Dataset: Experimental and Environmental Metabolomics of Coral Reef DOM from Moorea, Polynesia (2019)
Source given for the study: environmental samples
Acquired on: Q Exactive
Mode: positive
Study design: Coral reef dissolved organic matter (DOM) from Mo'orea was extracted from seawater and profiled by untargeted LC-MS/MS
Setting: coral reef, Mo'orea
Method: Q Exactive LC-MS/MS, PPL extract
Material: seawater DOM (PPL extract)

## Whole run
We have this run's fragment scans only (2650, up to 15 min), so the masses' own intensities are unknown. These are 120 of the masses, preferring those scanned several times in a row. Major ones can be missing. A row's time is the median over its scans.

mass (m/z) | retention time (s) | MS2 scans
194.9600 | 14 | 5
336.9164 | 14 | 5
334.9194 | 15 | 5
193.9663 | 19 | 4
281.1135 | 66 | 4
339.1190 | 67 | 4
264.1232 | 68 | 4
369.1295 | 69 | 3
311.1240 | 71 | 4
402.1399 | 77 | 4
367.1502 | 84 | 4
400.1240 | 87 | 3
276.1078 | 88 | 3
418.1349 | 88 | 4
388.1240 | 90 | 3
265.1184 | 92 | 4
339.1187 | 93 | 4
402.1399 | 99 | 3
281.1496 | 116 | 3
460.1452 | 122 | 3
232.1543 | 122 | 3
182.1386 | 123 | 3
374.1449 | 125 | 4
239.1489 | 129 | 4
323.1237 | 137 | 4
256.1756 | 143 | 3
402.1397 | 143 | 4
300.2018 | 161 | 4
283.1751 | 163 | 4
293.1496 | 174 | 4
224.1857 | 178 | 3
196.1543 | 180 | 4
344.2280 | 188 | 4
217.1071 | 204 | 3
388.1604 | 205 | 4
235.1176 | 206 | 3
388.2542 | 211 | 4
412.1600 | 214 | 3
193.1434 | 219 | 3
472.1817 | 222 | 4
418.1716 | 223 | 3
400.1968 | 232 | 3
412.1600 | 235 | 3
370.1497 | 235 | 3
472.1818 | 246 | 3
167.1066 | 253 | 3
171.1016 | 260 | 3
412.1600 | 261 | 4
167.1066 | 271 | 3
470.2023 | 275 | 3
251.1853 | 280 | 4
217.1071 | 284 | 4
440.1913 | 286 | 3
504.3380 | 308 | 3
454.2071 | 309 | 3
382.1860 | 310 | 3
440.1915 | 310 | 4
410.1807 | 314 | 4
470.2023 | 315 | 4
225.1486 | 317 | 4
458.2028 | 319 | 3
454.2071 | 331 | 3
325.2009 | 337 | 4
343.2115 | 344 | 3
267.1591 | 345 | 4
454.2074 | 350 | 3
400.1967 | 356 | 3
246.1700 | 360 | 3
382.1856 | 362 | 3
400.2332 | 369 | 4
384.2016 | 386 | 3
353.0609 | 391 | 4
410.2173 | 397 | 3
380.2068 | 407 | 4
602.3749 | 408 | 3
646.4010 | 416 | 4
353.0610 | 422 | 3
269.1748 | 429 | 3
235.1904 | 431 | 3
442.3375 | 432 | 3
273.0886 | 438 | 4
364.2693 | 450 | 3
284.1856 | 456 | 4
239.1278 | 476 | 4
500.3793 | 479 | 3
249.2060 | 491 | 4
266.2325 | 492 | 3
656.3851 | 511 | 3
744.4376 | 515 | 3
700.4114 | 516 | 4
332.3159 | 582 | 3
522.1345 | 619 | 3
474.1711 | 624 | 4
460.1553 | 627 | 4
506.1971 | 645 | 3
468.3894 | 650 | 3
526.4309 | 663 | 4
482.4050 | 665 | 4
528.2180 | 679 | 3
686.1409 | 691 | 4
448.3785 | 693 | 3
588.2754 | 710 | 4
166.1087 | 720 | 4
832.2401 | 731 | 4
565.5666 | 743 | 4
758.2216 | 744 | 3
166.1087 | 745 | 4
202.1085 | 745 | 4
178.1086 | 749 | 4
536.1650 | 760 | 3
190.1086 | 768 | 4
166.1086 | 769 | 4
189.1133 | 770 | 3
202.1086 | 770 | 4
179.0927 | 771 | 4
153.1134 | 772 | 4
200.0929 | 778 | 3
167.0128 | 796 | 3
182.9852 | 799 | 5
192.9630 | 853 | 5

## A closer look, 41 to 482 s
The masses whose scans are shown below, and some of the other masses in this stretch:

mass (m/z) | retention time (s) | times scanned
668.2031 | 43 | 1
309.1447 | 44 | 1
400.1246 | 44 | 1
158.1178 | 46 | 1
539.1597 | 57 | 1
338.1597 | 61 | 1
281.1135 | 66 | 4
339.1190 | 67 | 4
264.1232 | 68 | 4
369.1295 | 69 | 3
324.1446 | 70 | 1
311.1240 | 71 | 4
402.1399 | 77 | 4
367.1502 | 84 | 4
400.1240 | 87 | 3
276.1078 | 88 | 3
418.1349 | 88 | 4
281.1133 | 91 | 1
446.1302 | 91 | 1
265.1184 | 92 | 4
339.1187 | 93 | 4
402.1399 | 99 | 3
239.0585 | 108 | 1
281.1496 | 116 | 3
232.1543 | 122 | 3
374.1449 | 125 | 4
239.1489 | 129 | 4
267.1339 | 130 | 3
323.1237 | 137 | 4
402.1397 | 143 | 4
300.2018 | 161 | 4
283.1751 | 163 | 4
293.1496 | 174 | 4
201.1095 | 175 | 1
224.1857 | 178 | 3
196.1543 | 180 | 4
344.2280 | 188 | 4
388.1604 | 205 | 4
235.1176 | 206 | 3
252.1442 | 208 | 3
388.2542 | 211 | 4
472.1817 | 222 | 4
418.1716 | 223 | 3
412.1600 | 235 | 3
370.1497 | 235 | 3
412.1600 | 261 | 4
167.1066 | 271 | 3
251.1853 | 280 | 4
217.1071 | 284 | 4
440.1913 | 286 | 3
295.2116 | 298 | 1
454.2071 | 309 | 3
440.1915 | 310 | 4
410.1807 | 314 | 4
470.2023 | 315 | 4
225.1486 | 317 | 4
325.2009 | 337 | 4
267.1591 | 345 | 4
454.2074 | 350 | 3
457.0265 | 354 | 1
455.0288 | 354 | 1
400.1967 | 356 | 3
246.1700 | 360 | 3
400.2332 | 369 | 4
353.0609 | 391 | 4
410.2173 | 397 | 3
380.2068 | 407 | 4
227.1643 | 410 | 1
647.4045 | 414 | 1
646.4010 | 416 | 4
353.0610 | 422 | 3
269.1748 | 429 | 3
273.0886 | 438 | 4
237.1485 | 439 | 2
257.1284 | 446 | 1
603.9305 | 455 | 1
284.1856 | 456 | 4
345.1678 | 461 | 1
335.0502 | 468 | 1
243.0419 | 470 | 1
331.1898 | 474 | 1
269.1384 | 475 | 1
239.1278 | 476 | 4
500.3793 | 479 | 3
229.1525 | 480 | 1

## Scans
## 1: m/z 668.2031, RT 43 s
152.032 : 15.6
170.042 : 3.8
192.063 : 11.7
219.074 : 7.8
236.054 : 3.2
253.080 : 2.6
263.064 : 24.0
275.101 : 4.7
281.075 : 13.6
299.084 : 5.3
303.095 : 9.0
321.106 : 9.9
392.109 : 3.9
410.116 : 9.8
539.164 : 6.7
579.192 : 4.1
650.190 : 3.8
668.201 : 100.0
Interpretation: Likely formula C25H35N5O15 ([M+Na]+, ion C25H35N5NaO15+). (p = 0.82). Likely class: Carboxylic acids and derivatives. This ion alone may not settle the call.
Peak formulas, by exact mass: 152.032 = C5H7NNaO3+; 170.042 = C5H9NNaO4+; 192.063 = C8H11NNaO3+; 219.074 = C9H12N2NaO3+; 253.080 = C9H14N2NaO5+; 263.064 = C10H12N2NaO5+; 275.101 = C12H16N2NaO4+; 281.075 = C10H14N2NaO6+; 303.095 = C13H16N2NaO5+; 321.106 = C13H18N2NaO6+; 392.109 = C17H18N3O8+; 579.192 = C23H32N4NaO12+ (loss of C2H3NO3); 650.190 = C25H33N5NaO14+ (loss of H2O); 668.201 = C25H35N5NaO15+ (precursor)

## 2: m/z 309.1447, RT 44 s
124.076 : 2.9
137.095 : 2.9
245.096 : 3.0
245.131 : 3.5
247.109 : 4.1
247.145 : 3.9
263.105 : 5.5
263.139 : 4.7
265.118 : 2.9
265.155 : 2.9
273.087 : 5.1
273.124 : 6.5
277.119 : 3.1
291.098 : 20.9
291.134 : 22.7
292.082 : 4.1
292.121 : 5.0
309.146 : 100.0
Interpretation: Ion formula C15H21N2O5+; adduct and structure open. This scan alone may not settle the call. (p = 0.96).
Peak formulas, by exact mass: 124.076 = C7H10NO+ (loss of C8H11NO4); 247.145 = C14H19N2O2+ (loss of CH2O3); 263.139 = C14H19N2O3+ (loss of CH2O2); 265.118 = C13H17N2O4+ (loss of C2H4O); 265.155 = C14H21N2O3+ (loss of CO2); 273.124 = C15H17N2O3+ (loss of 2 H2O); 277.119 = C14H17N2O4+ (loss of CH4O); 291.134 = C15H19N2O4+ (loss of H2O); 309.146 = C15H21N2O5+ (precursor)

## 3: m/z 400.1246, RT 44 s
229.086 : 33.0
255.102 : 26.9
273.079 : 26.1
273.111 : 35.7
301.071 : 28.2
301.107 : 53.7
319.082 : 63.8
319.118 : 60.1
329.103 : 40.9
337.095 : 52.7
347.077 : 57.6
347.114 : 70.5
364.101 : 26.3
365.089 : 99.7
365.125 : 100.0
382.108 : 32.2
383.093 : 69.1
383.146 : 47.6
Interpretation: Tentative composition C17H22NO10+.

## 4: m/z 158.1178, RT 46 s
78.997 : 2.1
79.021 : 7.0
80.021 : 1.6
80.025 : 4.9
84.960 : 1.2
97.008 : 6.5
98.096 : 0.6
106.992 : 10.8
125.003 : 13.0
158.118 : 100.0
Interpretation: Tentative composition C8H16NO2+. This ion alone may not settle the call.

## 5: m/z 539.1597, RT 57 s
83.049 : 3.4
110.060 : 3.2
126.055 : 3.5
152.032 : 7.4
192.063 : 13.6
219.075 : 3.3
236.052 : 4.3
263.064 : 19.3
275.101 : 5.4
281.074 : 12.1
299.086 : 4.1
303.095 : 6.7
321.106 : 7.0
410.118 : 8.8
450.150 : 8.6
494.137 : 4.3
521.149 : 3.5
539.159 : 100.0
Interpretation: Tentative composition C20H28N4NaO12+. (p = 0.66).
Peak formulas, by exact mass: 83.049 = C5H7O+; 110.060 = C6H8NO+; 126.055 = C6H8NO2+; 152.032 = C5H7NNaO3+; 192.063 = C8H11NNaO3+; 219.075 = C9H12N2NaO3+; 263.064 = C10H12N2NaO5+; 275.101 = C12H16N2NaO4+; 281.074 = C10H14N2NaO6+; 303.095 = C13H16N2NaO5+; 321.106 = C13H18N2NaO6+; 410.118 = C15H21N3NaO9+ (loss of C5H7NO3); 450.150 = C20H24N3O9+; 494.137 = C19H25N3NaO11+ (loss of CH3NO); 521.149 = C20H26N4NaO11+ (loss of H2O); 539.159 = C20H28N4NaO12+ (precursor)

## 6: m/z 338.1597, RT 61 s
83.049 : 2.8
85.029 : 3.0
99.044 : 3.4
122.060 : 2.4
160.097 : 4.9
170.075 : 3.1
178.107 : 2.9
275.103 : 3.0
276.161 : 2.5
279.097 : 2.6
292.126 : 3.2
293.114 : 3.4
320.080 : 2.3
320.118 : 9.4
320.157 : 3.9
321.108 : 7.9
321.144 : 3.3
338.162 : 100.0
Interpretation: Tentative composition C17H24NO6+. (p = 0.53).
Peak formulas, by exact mass: 83.049 = C5H7O+; 85.029 = C4H5O2+; 99.044 = C5H7O2+; 122.060 = C7H8NO+; 160.097 = C7H14NO3+ (loss of C10H10O3); 178.107 = C7H16NO4+ (loss of C10H8O2); 338.162 = C17H24NO6+ (precursor)

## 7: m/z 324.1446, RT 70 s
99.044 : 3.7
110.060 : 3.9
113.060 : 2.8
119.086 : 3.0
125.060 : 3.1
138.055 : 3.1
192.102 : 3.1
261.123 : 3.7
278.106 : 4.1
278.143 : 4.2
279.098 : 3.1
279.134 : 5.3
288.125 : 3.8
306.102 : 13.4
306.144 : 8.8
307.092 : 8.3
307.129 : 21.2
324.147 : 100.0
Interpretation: Losses from the precursor: 2 H2O to 288.125, C5H8O4 to 192.102. By mass alone: 138.055 C7H8NO2+, 125.060 C7H9O2+, 119.086 C9H11+, 113.060 C6H9O2+, 110.060 C6H8NO+, 99.044 C5H7O2+.

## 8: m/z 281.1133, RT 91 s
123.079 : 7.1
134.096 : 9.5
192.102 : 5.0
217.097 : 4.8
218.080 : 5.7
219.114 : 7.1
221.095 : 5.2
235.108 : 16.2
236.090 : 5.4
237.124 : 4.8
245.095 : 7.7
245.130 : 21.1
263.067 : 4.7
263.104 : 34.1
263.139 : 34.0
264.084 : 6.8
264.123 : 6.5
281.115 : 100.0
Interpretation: Ion formula C13H17N2O5+; adduct and structure open. This scan alone may not settle the call.

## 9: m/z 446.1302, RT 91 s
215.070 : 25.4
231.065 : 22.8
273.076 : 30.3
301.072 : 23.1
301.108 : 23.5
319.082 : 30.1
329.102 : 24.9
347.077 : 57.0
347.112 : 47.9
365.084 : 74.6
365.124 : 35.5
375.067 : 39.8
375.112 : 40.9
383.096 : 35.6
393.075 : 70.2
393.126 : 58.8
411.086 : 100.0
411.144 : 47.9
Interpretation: Tentative composition C18H24NO12+.

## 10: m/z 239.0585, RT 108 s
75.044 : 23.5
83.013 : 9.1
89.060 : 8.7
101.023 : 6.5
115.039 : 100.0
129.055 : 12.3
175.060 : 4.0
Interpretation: Tentative composition C8H15O6S+. (p = 0.55).
Peak formulas, by exact mass: 75.044 = C3H7O2+ (loss of C5H8O4S); 83.013 = C4H3O2+; 89.060 = C4H9O2+ (loss of C4H6O4S); 101.023 = C4H5O3+ (loss of C4H10O3S); 115.039 = C5H7O3+ (loss of C3H8O3S); 129.055 = C6H9O3+ (loss of C2H6O3S); 175.060 = C7H11O5+ (loss of CH4OS)

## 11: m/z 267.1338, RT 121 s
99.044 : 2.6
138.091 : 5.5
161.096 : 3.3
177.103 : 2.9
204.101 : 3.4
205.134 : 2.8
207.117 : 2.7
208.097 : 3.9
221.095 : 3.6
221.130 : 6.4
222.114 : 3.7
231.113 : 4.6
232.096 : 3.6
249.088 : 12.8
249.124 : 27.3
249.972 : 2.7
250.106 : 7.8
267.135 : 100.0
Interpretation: Ion formula C13H19N2O4+; adduct and structure open.

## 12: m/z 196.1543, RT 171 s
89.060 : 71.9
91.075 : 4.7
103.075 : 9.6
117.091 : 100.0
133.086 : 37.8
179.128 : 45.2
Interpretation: [M+NH4]+ of C8H18O4, probably 2-[2-(2-Ethoxyethoxy)ethoxy]ethanol, CCOCCOCCOCCO. (p = 0.74). Likely class: Organooxygen compounds.
Structure candidates for C8H18O4 [M+NH4]+, most likely first: 2-[2-(2-Ethoxyethoxy)ethoxy]ethanol, CCOCCOCCOCCO: 74%; other: 26%
Peak formulas, by exact mass: 89.060 = C4H9O2+; 91.075 = C4H11O2+ (loss of C4H11NO2); 103.075 = C5H11O2+; 117.091 = C6H13O2+; 133.086 = C6H13O3+; 179.128 = C8H19O4+ (loss of NH3)

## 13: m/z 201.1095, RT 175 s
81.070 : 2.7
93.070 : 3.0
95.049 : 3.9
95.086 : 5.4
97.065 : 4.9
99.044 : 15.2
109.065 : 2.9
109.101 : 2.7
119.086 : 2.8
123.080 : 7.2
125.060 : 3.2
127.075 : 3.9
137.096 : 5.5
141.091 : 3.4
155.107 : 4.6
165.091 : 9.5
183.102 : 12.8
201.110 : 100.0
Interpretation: Appears at about the same time as scan 12, and together they fit one molecule, C8H18O4, as [M+NH4]+ there and [M+Na]+ here. The ion is then C8H18NaO4+.
Peak formulas, by exact mass: 81.070 = C6H9+; 93.070 = C7H9+; 95.049 = C6H7O+; 95.086 = C7H11+; 97.065 = C6H9O+; 99.044 = C5H7O2+; 109.065 = C7H9O+; 109.101 = C8H13+; 123.080 = C8H11O+; 127.075 = C7H11O2+; 141.091 = C8H13O2+; 201.110 = C8H18NaO4+ (precursor)

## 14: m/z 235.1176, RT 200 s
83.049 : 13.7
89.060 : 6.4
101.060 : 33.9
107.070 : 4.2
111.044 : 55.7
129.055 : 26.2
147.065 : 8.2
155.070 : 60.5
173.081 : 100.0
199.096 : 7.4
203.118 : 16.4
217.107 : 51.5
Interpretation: Tentatively 6-[2-(2-hydroxyethoxy)ethoxy]-6-oxohexanoic acid, O=C(O)CCCCC(=O)OCCOCCO (C10H18O6, [M+H]+). (p = 0.53). Likely class: Hydroxy acids and derivatives.
Structure candidates for C10H18O6 [M+H]+, most likely first: 6-[2-(2-hydroxyethoxy)ethoxy]-6-oxohexanoic acid, O=C(O)CCCCC(=O)OCCOCCO: 53%; bis(2-hydroxyethyl) hexanedioate, O=C(CCCCC(=O)OCCO)OCCO: 18%; other: 29%
Peak formulas, by exact mass: 83.049 = C5H7O+ (loss of C5H12O5); 89.060 = C4H9O2+ (loss of C6H10O4); 101.060 = C5H9O2+ (loss of C5H10O4); 107.070 = C4H11O3+ (loss of C6H8O3); 111.044 = C6H7O2+; 129.055 = C6H9O3+ (loss of C4H10O3); 147.065 = C6H11O4+ (loss of C4H8O2); 155.070 = C8H11O3+; 173.081 = C8H13O4+ (loss of C2H6O2); 199.096 = C10H15O4+ (loss of 2 H2O); 217.107 = C10H17O5+ (loss of H2O)

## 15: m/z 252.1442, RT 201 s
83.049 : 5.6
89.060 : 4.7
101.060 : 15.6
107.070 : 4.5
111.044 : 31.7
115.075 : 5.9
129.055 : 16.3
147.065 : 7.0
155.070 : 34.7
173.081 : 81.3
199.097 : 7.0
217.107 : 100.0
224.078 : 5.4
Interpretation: Comes out with scan 14, and together they fit one molecule, C10H18O6, as [M+H]+ there and [M+NH4]+ here. Tentatively 6-[2-(2-hydroxyethoxy)ethoxy]-6-oxohexanoic acid, O=C(O)CCCCC(=O)OCCOCCO (C10H18O6, [M+NH4]+). (p = 0.64).
Structure candidates for C10H18O6 [M+NH4]+, most likely first: 6-[2-(2-hydroxyethoxy)ethoxy]-6-oxohexanoic acid, O=C(O)CCCCC(=O)OCCOCCO: 64%; bis(2-hydroxyethyl) hexanedioate, O=C(CCCCC(=O)OCCO)OCCO: 15%; other: 21%
Peak formulas, by exact mass: 83.049 = C5H7O+; 89.060 = C4H9O2+ (loss of C6H13NO4); 101.060 = C5H9O2+ (loss of C5H13NO4); 107.070 = C4H11O3+ (loss of C6H11NO3); 111.044 = C6H7O2+; 115.075 = C6H11O2+ (loss of C4H11NO4); 129.055 = C6H9O3+; 147.065 = C6H11O4+ (loss of C4H11NO2); 155.070 = C8H11O3+; 173.081 = C8H13O4+; 199.097 = C10H15O4+ (loss of 2 H2O + NH3); 217.107 = C10H17O5+ (loss of H2O + NH3)

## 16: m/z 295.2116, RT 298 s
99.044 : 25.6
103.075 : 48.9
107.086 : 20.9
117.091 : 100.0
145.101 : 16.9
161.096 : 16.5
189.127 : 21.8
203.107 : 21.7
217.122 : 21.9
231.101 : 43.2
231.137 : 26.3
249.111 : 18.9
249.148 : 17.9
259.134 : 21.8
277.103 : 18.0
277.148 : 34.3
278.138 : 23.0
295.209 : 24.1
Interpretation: Likely formula C14H30O6 ([M+H]+, ion C14H31O6+). (p = 0.88).
Peak formulas, by exact mass: 99.044 = C5H7O2+; 103.075 = C5H11O2+ (loss of C9H20O4); 107.086 = C8H11+; 117.091 = C6H13O2+ (loss of C8H18O4); 145.101 = C11H13+; 161.096 = C11H13O+; 295.209 = C14H31O6+ (precursor)

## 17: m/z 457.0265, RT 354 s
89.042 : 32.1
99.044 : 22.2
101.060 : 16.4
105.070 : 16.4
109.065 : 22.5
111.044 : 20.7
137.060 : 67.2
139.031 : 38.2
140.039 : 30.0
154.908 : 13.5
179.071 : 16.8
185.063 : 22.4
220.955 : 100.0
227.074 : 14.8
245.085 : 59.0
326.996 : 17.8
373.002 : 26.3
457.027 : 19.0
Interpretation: By mass alone: 137.060 C8H9O2+, 111.044 C6H7O2+, 109.065 C7H9O+, 105.070 C8H9+, 101.060 C5H9O2+, 99.044 C5H7O2+.

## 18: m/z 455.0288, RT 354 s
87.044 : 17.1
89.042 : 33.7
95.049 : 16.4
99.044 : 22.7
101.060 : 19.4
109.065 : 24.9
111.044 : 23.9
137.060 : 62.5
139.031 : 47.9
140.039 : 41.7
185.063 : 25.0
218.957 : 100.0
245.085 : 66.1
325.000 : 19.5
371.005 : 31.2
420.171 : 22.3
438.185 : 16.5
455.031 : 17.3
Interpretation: By mass alone: 137.060 C8H9O2+, 111.044 C6H7O2+, 109.065 C7H9O+, 101.060 C5H9O2+, 99.044 C5H7O2+, 95.049 C6H7O+, 87.044 C4H7O2+.

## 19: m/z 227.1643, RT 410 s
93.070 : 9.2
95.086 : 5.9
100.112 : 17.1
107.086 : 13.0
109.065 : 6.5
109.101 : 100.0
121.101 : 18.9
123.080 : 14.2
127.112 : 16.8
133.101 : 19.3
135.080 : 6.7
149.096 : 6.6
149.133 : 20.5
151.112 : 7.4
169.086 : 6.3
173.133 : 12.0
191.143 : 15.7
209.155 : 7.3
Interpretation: Likely formula C13H22O3 ([M+H]+, ion C13H23O3+). (p = 0.90).
Peak formulas, by exact mass: 93.070 = C7H9+ (loss of C6H14O3); 95.086 = C7H11+ (loss of C6H12O3); 107.086 = C8H11+ (loss of C5H12O3); 109.065 = C7H9O+ (loss of C6H14O2); 109.101 = C8H13+ (loss of C5H10O3); 121.101 = C9H13+ (loss of C4H10O3); 123.080 = C8H11O+ (loss of C5H12O2); 127.112 = C8H15O+ (loss of C5H8O2); 133.101 = C10H13+; 149.096 = C10H13O+; 149.133 = C11H17+ (loss of C2H6O3); 151.112 = C10H15O+ (loss of C3H8O2); 169.086 = C9H13O3+ (loss of C4H10); 173.133 = C13H17+ (loss of 3 H2O); 191.143 = C13H19O+ (loss of 2 H2O)

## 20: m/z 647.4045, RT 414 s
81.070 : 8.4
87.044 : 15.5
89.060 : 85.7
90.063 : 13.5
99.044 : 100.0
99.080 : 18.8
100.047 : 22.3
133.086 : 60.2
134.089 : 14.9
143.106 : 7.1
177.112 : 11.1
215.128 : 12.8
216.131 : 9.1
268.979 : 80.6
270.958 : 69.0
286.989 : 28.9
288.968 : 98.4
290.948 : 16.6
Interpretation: Likely formula C29H56O14 ([M+NH4]+, ion C29H60NO14+). The selected precursor is its M+1 isotope peak. (p = 0.92)

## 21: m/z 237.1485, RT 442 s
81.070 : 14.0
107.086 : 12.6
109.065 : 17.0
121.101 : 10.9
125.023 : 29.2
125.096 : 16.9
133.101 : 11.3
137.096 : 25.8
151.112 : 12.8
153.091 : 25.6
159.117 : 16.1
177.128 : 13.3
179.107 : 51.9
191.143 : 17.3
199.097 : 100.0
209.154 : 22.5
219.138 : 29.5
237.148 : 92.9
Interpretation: Ion formula C14H21O3+; adduct and structure open. (p = 1.00).
Peak formulas, by exact mass: 81.070 = C6H9+ (loss of C8H12O3); 107.086 = C8H11+ (loss of C6H10O3); 109.065 = C7H9O+ (loss of C7H12O2); 121.101 = C9H13+ (loss of C5H8O3); 125.023 = C6H5O3+ (loss of C8H16); 125.096 = C8H13O+ (loss of C6H8O2); 133.101 = C10H13+ (loss of C4H8O3); 137.096 = C9H13O+ (loss of C5H8O2); 151.112 = C10H15O+ (loss of C4H6O2); 153.091 = C9H13O2+ (loss of C5H8O); 159.117 = C12H15+ (loss of C2H6O3); 177.128 = C12H17O+ (loss of C2H4O2); 179.107 = C11H15O2+ (loss of C3H6O); 191.143 = C13H19O+ (loss of CH2O2); 209.154 = C13H21O2+ (loss of CO); 219.138 = C14H19O2+ (loss of H2O); 237.148 = C14H21O3+ (precursor)

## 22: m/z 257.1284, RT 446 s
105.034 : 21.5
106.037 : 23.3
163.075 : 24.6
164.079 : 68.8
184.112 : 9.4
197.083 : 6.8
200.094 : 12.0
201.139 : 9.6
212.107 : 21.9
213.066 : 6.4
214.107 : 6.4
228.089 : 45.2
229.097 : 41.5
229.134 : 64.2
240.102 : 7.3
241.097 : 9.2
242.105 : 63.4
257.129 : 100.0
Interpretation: Ion formula C15H17N2O2+; adduct and structure open. (p = 1.00).
Peak formulas, by exact mass: 105.034 = C7H5O+ (loss of C8H12N2O); 163.075 = C10H11O2+ (loss of C5H6N2); 184.112 = C13H14N+ (loss of C2H3NO2); 200.094 = C12H12N2O+•; 201.139 = C13H17N2+ (loss of C2O2); 212.107 = C14H14NO+ (loss of CH3NO); 213.066 = C12H9N2O2+ (loss of C3H8); 228.089 = C13H12N2O2+•; 229.097 = C13H13N2O2+ (loss of C2H4); 229.134 = C14H17N2O+ (loss of CO); 240.102 = C15H14NO2+ (loss of NH3); 241.097 = C14H13N2O2+ (loss of CH4); 242.105 = C14H14N2O2+•; 257.129 = C15H17N2O2+ (precursor)

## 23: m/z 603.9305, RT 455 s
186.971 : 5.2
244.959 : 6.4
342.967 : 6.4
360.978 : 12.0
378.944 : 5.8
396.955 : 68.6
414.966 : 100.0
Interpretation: Reads as inorganic or metal-containing ion. (p = 0.80)

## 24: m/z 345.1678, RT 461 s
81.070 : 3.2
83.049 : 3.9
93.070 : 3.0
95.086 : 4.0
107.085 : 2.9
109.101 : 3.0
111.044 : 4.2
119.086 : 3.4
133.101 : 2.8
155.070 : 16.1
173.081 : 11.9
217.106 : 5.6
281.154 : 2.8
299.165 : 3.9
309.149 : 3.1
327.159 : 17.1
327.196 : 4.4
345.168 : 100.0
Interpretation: By mass alone: 173.081 C8H13O4+, 155.070 C8H11O3+, 133.101 C10H13+, 119.086 C9H11+, 111.044 C6H7O2+, 109.101 C8H13+, 107.085 C8H11+, 95.086 C7H11+, 93.070 C7H9+, 83.049 C5H7O+, 81.070 C6H9+.

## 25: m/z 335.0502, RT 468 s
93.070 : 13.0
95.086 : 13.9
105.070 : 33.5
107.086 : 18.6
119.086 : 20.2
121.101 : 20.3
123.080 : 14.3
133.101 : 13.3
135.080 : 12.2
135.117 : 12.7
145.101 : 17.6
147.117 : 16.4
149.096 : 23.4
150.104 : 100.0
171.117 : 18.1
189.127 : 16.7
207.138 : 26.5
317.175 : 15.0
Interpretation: By mass alone: 133.101 C10H13+, 123.080 C8H11O+, 121.101 C9H13+, 119.086 C9H11+, 107.086 C8H11+, 105.070 C8H9+, 95.086 C7H11+, 93.070 C7H9+.

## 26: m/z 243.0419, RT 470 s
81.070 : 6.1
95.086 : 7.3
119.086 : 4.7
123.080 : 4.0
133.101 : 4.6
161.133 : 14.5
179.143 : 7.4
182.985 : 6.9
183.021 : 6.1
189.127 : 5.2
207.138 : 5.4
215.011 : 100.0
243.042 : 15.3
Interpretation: Tentative composition C11H12ClO4+. This ion alone may not settle the call. (p = 0.71).
Peak formulas, by exact mass: 81.070 = C6H9+ (loss of C5H3ClO4); 95.086 = C7H11+ (loss of C4HClO4); 119.086 = C9H11+ (loss of C2HClO4); 123.080 = C8H11O+ (loss of C3HClO3); 182.985 = C8H4ClO3+ (loss of C3H8O); 183.021 = C9H8ClO2+ (loss of C2H4O2); 215.011 = C9H8ClO4+ (loss of C2H4); 243.042 = C11H12ClO4+ (precursor)

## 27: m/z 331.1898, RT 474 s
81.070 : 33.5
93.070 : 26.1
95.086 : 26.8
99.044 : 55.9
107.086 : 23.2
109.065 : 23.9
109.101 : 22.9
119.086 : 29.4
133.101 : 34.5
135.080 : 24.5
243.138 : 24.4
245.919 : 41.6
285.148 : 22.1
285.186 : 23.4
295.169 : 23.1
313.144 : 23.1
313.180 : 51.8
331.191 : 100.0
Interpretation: Tentative composition C20H27O4+. (p = 0.73).
Peak formulas, by exact mass: 81.070 = C6H9+; 93.070 = C7H9+; 95.086 = C7H11+; 99.044 = C5H7O2+; 107.086 = C8H11+; 109.065 = C7H9O+; 109.101 = C8H13+; 119.086 = C9H11+; 133.101 = C10H13+ (loss of C10H14O4); 135.080 = C9H11O+ (loss of C11H16O3); 243.138 = C16H19O2+ (loss of C4H8O2); 285.148 = C18H21O3+ (loss of C2H6O); 285.186 = C19H25O2+ (loss of CH2O2); 295.169 = C20H23O2+ (loss of 2 H2O); 313.180 = C20H25O3+ (loss of H2O); 331.191 = C20H27O4+ (precursor)

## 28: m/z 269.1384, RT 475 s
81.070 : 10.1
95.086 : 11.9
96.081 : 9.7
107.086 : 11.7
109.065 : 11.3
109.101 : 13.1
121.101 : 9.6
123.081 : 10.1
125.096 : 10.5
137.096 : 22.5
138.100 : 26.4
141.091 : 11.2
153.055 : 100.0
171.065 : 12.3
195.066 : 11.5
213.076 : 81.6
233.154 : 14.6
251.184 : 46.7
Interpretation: Likely formula C14H20O5 ([M+H]+, ion C14H21O5+). (p = 0.81).
Peak formulas, by exact mass: 81.070 = C6H9+ (loss of C8H12O5); 95.086 = C7H11+ (loss of C7H10O5); 107.086 = C8H11+ (loss of C6H10O5); 109.065 = C7H9O+ (loss of C7H12O4); 109.101 = C8H13+ (loss of C6H8O5); 121.101 = C9H13+ (loss of C5H8O5); 123.081 = C8H11O+ (loss of C6H10O4); 125.096 = C8H13O+ (loss of C6H8O4); 137.096 = C9H13O+ (loss of C5H8O4); 141.091 = C8H13O2+ (loss of C6H8O3); 153.055 = C8H9O3+ (loss of C6H12O2); 171.065 = C8H11O4+ (loss of C6H10O); 195.066 = C10H11O4+ (loss of C4H10O); 213.076 = C10H13O5+ (loss of C4H8)

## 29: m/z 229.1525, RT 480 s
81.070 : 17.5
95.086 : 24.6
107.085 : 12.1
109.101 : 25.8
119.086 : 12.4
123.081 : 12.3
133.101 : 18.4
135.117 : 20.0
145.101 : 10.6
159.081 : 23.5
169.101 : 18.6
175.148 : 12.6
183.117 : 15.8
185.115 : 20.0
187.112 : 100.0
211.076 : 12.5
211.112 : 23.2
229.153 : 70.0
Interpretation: Tentative composition C14H18N3+. The selected precursor is its M+1 isotope peak.

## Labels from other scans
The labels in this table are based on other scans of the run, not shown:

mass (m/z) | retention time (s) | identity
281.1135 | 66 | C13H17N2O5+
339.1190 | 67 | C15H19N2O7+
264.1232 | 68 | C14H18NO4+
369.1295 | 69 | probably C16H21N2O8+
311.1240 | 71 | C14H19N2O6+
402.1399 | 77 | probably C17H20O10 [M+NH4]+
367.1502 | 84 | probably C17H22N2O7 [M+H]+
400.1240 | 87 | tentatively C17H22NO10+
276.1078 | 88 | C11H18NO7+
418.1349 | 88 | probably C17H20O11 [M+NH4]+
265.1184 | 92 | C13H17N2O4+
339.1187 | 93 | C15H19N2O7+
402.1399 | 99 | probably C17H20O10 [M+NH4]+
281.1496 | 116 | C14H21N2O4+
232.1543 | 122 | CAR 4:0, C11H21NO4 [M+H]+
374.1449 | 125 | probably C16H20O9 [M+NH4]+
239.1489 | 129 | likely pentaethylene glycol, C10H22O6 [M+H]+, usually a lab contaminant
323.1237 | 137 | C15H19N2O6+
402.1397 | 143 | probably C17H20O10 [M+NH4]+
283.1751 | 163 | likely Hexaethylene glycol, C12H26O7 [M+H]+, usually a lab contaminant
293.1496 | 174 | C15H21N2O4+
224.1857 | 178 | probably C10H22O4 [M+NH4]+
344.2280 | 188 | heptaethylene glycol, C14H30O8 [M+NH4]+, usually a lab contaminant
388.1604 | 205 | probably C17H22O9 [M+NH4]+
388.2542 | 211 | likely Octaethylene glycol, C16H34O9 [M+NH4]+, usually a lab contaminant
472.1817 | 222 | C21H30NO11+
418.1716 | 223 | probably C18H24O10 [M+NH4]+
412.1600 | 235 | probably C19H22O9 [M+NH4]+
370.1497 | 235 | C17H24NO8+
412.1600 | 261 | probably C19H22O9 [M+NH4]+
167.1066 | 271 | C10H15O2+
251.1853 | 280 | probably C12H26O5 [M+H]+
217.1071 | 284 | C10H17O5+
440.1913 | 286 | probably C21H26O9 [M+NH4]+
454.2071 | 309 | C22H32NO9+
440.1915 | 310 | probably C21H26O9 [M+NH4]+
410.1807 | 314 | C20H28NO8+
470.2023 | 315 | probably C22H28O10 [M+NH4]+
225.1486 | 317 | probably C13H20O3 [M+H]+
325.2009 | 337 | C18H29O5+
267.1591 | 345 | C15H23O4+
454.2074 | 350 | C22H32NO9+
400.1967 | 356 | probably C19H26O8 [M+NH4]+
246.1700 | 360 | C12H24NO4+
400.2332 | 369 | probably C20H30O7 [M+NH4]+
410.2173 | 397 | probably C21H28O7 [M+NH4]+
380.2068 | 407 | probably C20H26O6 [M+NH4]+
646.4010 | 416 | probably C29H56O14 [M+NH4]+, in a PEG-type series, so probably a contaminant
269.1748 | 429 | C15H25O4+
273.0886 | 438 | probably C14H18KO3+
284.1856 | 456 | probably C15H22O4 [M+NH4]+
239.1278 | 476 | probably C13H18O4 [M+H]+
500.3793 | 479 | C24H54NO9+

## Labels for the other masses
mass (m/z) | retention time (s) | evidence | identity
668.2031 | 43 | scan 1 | probably C25H35N5O15 [M+Na]+
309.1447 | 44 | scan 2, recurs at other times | probably C15H21N2O5+ (perhaps background, or a peak's tail)
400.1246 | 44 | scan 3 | tentatively C17H22NO10+
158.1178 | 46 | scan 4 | tentatively C8H16NO2+
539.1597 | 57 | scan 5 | tentatively C20H28N4NaO12+
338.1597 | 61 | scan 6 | tentatively C17H24NO6+
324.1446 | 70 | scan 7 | not assigned
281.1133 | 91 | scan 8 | probably C13H17N2O5+
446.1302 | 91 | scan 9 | tentatively C18H24NO12+
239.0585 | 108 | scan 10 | tentatively C8H15O6S+
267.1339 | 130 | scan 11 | probably C13H19N2O4+
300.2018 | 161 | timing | probably [M+NH4]+ of the molecule that gives 283.1751 (likely Hexaethylene glycol), usually a lab contaminant
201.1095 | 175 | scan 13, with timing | probably [M+Na]+ of the molecule that gives 196.1543 (likely 2-[2-(2-Ethoxyethoxy)ethoxy]ethanol), usually a lab contaminant
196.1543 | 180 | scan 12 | likely 2-[2-(2-Ethoxyethoxy)ethoxy]ethanol, C8H18O4 [M+NH4]+, usually a lab contaminant
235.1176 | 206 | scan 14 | tentatively 6-[2-(2-hydroxyethoxy)ethoxy]-6-oxohexanoic acid, C10H18O6 [M+H]+, usually a lab contaminant
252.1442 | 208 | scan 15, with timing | probably [M+NH4]+ of the molecule that gives 235.1176 (C10H18O6), usually a lab contaminant
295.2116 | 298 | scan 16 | probably C14H30O6 [M+H]+
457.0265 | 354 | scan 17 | not assigned
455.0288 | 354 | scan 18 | not assigned
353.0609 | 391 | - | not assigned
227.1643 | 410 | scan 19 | probably C13H22O3 [M+H]+
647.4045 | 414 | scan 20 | perhaps an isotope peak of C29H60NO14+
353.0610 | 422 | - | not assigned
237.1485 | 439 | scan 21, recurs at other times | C14H21O3+ (perhaps background, or a peak's tail)
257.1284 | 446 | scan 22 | C15H17N2O2+
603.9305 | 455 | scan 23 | probably an inorganic or metal-containing ion
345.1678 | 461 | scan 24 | not assigned
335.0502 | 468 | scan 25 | not assigned
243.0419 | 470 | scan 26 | tentatively C11H12ClO4+
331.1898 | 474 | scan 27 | tentatively C20H27O4+
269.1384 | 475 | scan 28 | probably C14H20O5 [M+H]+
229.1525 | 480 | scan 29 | perhaps an isotope peak of C14H18N3+

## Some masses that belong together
- At 163 s, 2 masses probably come from one molecule, likely Hexaethylene glycol (C12H26O7), usually a lab contaminant: 283.1751 [M+H]+ and 300.2018 [M+NH4]+.
- At 180 s, 2 masses probably come from one molecule, likely 2-[2-(2-Ethoxyethoxy)ethoxy]ethanol (C8H18O4), usually a lab contaminant: 196.1543 [M+NH4]+ and 201.1095 [M+Na]+.
- At 206 s, 2 masses probably come from one molecule, tentatively 6-[2-(2-hydroxyethoxy)ethoxy]-6-oxohexanoic acid (C10H18O6), usually a lab contaminant: 235.1176 [M+H]+ and 252.1442 [M+NH4]+.